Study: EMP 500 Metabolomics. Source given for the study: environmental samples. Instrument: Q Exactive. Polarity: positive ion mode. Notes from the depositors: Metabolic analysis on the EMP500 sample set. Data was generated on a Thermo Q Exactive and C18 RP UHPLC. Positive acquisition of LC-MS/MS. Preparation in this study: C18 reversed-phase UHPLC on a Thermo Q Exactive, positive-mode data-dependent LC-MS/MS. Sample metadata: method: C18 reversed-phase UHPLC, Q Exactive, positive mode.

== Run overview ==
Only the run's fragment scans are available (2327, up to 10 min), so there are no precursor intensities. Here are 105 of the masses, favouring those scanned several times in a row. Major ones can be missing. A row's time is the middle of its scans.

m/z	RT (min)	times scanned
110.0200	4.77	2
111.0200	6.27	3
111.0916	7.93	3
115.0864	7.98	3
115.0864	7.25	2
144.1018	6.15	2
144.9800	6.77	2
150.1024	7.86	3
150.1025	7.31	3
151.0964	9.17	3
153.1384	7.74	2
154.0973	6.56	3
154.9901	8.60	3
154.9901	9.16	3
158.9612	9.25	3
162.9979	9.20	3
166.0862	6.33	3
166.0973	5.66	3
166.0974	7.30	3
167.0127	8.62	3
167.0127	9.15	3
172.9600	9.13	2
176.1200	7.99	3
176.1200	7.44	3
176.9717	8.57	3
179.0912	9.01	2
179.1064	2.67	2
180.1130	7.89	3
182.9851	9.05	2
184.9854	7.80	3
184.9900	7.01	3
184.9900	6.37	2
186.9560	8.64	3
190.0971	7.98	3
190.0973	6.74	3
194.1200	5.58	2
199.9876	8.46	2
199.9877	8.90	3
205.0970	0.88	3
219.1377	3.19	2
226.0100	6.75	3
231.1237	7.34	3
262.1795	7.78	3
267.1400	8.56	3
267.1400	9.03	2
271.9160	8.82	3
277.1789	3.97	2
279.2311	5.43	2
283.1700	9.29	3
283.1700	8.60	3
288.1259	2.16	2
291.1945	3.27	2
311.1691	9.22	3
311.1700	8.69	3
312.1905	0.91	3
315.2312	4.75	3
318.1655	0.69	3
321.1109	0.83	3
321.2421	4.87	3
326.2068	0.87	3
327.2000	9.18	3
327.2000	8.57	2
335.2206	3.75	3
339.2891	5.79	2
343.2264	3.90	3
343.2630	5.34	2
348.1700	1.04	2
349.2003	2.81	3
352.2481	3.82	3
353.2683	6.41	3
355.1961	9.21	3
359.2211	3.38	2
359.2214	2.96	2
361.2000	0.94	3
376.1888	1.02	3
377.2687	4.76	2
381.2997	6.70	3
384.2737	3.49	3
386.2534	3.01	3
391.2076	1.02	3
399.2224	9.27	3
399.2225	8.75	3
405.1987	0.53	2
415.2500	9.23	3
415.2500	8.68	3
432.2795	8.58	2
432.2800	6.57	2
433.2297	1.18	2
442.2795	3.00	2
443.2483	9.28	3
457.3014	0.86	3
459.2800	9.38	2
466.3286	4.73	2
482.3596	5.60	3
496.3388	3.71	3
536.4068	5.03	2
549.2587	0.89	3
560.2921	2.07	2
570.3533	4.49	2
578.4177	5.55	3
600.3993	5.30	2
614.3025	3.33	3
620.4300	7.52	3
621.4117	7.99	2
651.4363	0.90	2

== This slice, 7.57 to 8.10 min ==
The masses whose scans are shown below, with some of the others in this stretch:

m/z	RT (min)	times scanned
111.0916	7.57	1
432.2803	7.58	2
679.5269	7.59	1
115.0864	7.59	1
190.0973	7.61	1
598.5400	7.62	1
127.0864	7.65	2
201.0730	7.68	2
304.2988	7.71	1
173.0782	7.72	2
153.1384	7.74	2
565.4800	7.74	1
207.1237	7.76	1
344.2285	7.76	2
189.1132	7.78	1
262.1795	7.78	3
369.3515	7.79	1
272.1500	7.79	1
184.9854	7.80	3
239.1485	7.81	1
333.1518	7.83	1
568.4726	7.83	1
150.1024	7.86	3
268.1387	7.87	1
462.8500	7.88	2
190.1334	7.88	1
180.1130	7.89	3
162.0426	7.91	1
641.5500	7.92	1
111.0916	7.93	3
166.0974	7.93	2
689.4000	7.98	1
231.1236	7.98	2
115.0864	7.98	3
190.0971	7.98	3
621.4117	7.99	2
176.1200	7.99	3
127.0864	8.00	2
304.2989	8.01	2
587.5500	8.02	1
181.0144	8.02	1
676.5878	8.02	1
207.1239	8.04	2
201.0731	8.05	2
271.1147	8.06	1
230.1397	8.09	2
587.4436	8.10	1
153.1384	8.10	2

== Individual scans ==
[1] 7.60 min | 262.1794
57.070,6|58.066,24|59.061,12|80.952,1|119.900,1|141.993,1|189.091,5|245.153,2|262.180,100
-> Ion formula C16H24NO2+; adduct and structure open. A better scan would help confirm this.
Fragment ions: 262.180 = precursor; 245.153 = C16H21O2+ loss of NH3; 189.091 = C12H13O2+ loss of C4H11N; 58.066 = C3H8N+; 57.070 = C4H9+

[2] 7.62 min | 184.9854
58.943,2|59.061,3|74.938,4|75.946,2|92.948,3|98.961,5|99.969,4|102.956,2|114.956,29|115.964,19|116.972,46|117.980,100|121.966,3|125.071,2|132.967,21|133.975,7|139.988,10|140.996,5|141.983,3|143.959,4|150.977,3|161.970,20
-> Reads as inorganic or metal-containing ion.

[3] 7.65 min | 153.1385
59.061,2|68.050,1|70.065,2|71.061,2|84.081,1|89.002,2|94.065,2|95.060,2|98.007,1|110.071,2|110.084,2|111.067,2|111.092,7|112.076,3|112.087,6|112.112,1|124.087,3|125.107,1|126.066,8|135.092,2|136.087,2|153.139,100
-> Ion formula probably C9H17N2+.

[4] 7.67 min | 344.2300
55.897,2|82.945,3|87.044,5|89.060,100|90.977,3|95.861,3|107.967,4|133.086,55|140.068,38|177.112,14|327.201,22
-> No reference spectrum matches. Formula: undetermined. Fragments with one fitting formula: 133.086 C6H13O3+, 89.060 C4H9O2+, 87.044 C4H7O2+.

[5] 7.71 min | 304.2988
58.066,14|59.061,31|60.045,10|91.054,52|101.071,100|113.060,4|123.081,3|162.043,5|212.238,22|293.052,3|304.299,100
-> Ion formula C21H38N+; adduct and structure open.

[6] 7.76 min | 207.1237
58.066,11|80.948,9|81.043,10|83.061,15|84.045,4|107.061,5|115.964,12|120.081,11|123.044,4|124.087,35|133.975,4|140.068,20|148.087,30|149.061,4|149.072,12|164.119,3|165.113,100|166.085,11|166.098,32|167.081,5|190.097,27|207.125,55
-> Ion formula C10H15N4O+; adduct and structure open.
Fragment ions: 207.125 = precursor; 190.097 = C10H12N3O+ loss of NH3; 166.098 = C8H12N3O+ loss of C2H3N; 166.085 = C7H10N4O+•; 165.113 = C8H13N4+ loss of C2H2O; 149.072 = C8H9N2O+ loss of C2H6N2; 148.087 = C8H10N3+ loss of C2H5NO; 124.087 = C6H10N3+ loss of C4H5NO; 120.081 = C8H10N+ loss of C2H5N3O; 107.061 = C6H7N2+; 83.061 = C4H7N2+; 58.066 = C3H8N+

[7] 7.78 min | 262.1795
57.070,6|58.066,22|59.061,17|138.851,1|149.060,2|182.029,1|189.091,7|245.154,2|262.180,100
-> Ion formula C16H24NO2+; adduct and structure open. A better scan would help confirm this.
Fragment ions: 262.180 = precursor; 245.154 = C16H21O2+ loss of NH3; 189.091 = C12H13O2+ loss of C4H11N; 149.060 = C9H9O2+; 58.066 = C3H8N+; 57.070 = C4H9+

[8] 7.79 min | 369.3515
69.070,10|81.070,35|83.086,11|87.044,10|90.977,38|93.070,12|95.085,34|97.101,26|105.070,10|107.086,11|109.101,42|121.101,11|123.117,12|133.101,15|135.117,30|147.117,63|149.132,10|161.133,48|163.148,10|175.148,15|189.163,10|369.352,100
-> Ion formula C27H45+; adduct and structure open.
Fragment ions: 369.352 = precursor; 189.163 = C14H21+; 175.148 = C13H19+; 163.148 = C12H19+; 161.133 = C12H17+; 149.132 = C11H17+; 147.117 = C11H15+; 135.117 = C10H15+; 133.101 = C10H13+; 123.117 = C9H15+; 121.101 = C9H13+; 109.101 = C8H13+; 107.086 = C8H11+; 105.070 = C8H9+; 97.101 = C7H13+; 95.085 = C7H11+; 93.070 = C7H9+; 83.086 = C6H11+; 81.070 = C6H9+; 69.070 = C5H9+

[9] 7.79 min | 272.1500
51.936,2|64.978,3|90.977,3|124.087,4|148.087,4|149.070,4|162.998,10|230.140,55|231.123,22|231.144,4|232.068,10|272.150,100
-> Ion formula C14H18N5O+; adduct and structure open. Another ion of the same compound would help confirm this.
Fragment ions: 272.150 = precursor; 231.123 = C12H15N4O+ loss of C2H3N; 230.140 = C12H16N5+ loss of C2H2O; 149.070 = C8H9N2O+; 148.087 = C8H10N3+; 124.087 = C6H10N3+

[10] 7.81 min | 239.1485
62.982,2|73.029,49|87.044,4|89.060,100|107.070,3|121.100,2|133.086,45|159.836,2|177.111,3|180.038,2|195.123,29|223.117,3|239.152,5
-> Likely pentaethylene glycol, OCCOCCOCCOCCOCCO (C10H22O6, [M+H]+).
Possible structures for C10H22O6 [M+H]+ (probability): pentaethylene glycol, OCCOCCOCCOCCOCCO 0.88; none of these 0.12
Fragment ions: 195.123 = C8H19O5+ loss of C2H4O; 133.086 = C6H13O3+ (piece *CCOCCOCCO); 89.060 = C4H9O2+ (piece *CCOCCO); 87.044 = C4H7O2+; 73.029 = C3H5O2+

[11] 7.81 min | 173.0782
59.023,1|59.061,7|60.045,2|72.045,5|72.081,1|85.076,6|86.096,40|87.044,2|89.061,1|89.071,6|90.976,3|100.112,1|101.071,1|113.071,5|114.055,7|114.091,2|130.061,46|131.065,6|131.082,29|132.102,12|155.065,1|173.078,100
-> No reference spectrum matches. Formula: undetermined. Fragments with one fitting formula: 131.082 C5H11N2O2+, 114.055 C5H8NO2+, 113.071 C5H9N2O+.

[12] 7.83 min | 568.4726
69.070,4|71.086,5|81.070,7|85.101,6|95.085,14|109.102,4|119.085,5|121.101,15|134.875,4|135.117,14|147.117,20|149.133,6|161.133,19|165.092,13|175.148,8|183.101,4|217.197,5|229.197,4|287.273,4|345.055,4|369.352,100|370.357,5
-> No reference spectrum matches. Formula: undetermined. Fragments with one fitting formula: 161.133 C12H17+, 149.133 C11H17+, 147.117 C11H15+, 135.117 C10H15+, 121.101 C9H13+, 119.085 C9H11+, 95.085 C7H11+, 85.101 C6H13+, 81.070 C6H9+.

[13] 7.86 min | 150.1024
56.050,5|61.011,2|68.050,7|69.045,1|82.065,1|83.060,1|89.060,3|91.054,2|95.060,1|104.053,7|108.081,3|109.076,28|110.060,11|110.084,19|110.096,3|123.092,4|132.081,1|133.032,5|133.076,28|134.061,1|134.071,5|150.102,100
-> Ion formula C8H12N3+; adduct and structure open.
Fragment ions: 150.102 = precursor; 134.071 = C7H8N3+ loss of CH4; 133.076 = C8H9N2+ loss of NH3; 123.092 = C7H11N2+ loss of HCN; 110.096 = C7H12N+ loss of CN2; 109.076 = C6H9N2+ loss of C2H3N; 108.081 = C7H10N+ loss of CH2N2; 91.054 = C7H7+ loss of CH5N3; 83.060 = C4H7N2+ loss of C4H5N; 82.065 = C5H8N+ loss of C3H4N2; 68.050 = C4H6N+ loss of C4H6N2; 56.050 = C3H6N+ loss of C5H6N2

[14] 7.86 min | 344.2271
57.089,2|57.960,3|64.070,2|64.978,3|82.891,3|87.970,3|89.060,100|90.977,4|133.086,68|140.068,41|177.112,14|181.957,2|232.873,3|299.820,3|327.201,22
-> heptaethylene glycol, OCCOCCOCCOCCOCCOCCOCCO; C14H30O8, [M+NH4]+. No standard was run.
Possible structures for C14H30O8 [M+NH4]+ (probability): heptaethylene glycol, OCCOCCOCCOCCOCCOCCOCCO 0.92; none of these 0.08
Fragment ions: 327.201 = C14H31O8+ loss of NH3; 177.112 = C8H17O4+ (piece *CCOCCOCCOCCO); 133.086 = C6H13O3+ (piece *CCOCCOCCO); 89.060 = C4H9O2+ (piece *CCOCCO)

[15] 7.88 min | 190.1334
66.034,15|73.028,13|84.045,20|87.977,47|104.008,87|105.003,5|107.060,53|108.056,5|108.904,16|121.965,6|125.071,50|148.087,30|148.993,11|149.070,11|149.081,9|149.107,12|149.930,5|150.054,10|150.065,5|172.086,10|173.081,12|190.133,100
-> Ion formula probably C11H16N3+. This spectrum alone may not be enough to confirm it.

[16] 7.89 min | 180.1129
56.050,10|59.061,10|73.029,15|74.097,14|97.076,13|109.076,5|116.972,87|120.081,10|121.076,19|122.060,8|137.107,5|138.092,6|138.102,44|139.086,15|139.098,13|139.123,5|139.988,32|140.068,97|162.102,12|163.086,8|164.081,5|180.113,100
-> Ion C9H14N3O+, likely [M+H]+ of C9H13N3O; structure open.

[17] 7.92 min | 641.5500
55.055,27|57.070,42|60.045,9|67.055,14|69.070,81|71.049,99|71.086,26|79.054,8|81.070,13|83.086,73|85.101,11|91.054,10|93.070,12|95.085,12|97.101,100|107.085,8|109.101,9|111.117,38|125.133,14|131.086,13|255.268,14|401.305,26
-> Ion formula probably C42H73O4+.
Fragment ions: 401.305 = C26H41O3+; 255.268 = C17H35O+; 131.086 = C10H11+; 125.133 = C9H17+; 111.117 = C8H15+; 109.101 = C8H13+; 107.085 = C8H11+; 97.101 = C7H13+; 95.085 = C7H11+; 93.070 = C7H9+; 91.054 = C7H7+; 85.101 = C6H13+; 83.086 = C6H11+; 81.070 = C6H9+; 79.054 = C6H7+; 71.086 = C5H11+; 71.049 = C4H7O+; 69.070 = C5H9+; 67.055 = C5H7+; 57.070 = C4H9+; 55.055 = C4H7+

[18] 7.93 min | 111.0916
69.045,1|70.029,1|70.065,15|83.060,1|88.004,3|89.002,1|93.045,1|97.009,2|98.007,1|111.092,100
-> Ion formula C6H11N2+; adduct and structure open.
Fragment ions: 111.092 = precursor; 83.060 = C4H7N2+ loss of C2H4; 70.065 = C4H8N+ loss of C2H3N; 69.045 = C3H5N2+ loss of C3H6

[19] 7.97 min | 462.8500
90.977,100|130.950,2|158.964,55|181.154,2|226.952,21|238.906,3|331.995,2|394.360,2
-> Probably not a sample metabolite as such: salt cluster ion, C4H8O10Cl2Na6K+.

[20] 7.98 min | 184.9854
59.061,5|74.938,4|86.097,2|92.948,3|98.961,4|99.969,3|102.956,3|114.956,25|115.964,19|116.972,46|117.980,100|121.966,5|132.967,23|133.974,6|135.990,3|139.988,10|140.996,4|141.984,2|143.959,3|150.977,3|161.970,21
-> Reads as inorganic or metal-containing ion.

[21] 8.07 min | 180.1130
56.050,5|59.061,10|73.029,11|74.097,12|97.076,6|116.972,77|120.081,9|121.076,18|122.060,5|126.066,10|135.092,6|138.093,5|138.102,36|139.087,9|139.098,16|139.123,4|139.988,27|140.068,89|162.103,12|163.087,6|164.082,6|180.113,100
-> Ion C9H14N3O+, likely [M+H]+ of C9H13N3O; structure open.

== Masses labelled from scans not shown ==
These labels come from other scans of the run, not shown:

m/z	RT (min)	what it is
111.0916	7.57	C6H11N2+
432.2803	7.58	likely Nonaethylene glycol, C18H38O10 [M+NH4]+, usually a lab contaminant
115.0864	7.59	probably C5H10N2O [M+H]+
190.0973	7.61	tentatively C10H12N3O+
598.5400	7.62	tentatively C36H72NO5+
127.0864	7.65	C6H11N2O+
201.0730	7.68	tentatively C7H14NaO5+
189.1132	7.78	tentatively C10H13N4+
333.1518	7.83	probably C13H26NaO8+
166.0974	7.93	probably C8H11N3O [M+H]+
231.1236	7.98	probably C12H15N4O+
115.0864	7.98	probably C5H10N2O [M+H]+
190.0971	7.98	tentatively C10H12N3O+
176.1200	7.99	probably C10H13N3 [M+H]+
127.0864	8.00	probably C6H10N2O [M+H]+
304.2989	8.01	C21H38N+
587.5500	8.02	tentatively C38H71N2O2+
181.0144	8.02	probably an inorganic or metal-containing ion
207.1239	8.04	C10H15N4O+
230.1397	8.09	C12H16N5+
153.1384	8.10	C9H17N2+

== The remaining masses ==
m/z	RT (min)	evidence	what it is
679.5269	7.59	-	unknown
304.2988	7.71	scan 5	probably C21H38N+
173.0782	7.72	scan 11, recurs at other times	unknown (perhaps background, or a peak's tail)
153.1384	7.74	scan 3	tentatively C9H17N2+
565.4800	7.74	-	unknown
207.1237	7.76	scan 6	C10H15N4O+
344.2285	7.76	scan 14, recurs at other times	heptaethylene glycol, C14H30O8 [M+NH4]+, usually a lab contaminant (perhaps background, or a peak's tail)
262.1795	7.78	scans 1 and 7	probably C16H24NO2+
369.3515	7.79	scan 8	C27H45+
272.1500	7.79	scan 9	probably C14H18N5O+
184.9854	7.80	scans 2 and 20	probably an inorganic or metal-containing ion
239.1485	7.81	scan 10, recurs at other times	likely pentaethylene glycol, C10H22O6 [M+H]+, usually a lab contaminant (perhaps background, or a peak's tail)
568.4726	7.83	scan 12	unknown
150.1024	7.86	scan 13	C8H12N3+
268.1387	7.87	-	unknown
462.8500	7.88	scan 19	probably a salt cluster ion
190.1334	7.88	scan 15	tentatively C11H16N3+
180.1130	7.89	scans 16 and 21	probably C9H13N3O [M+H]+
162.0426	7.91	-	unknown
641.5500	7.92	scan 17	tentatively C42H73O4+
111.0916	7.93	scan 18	C6H11N2+
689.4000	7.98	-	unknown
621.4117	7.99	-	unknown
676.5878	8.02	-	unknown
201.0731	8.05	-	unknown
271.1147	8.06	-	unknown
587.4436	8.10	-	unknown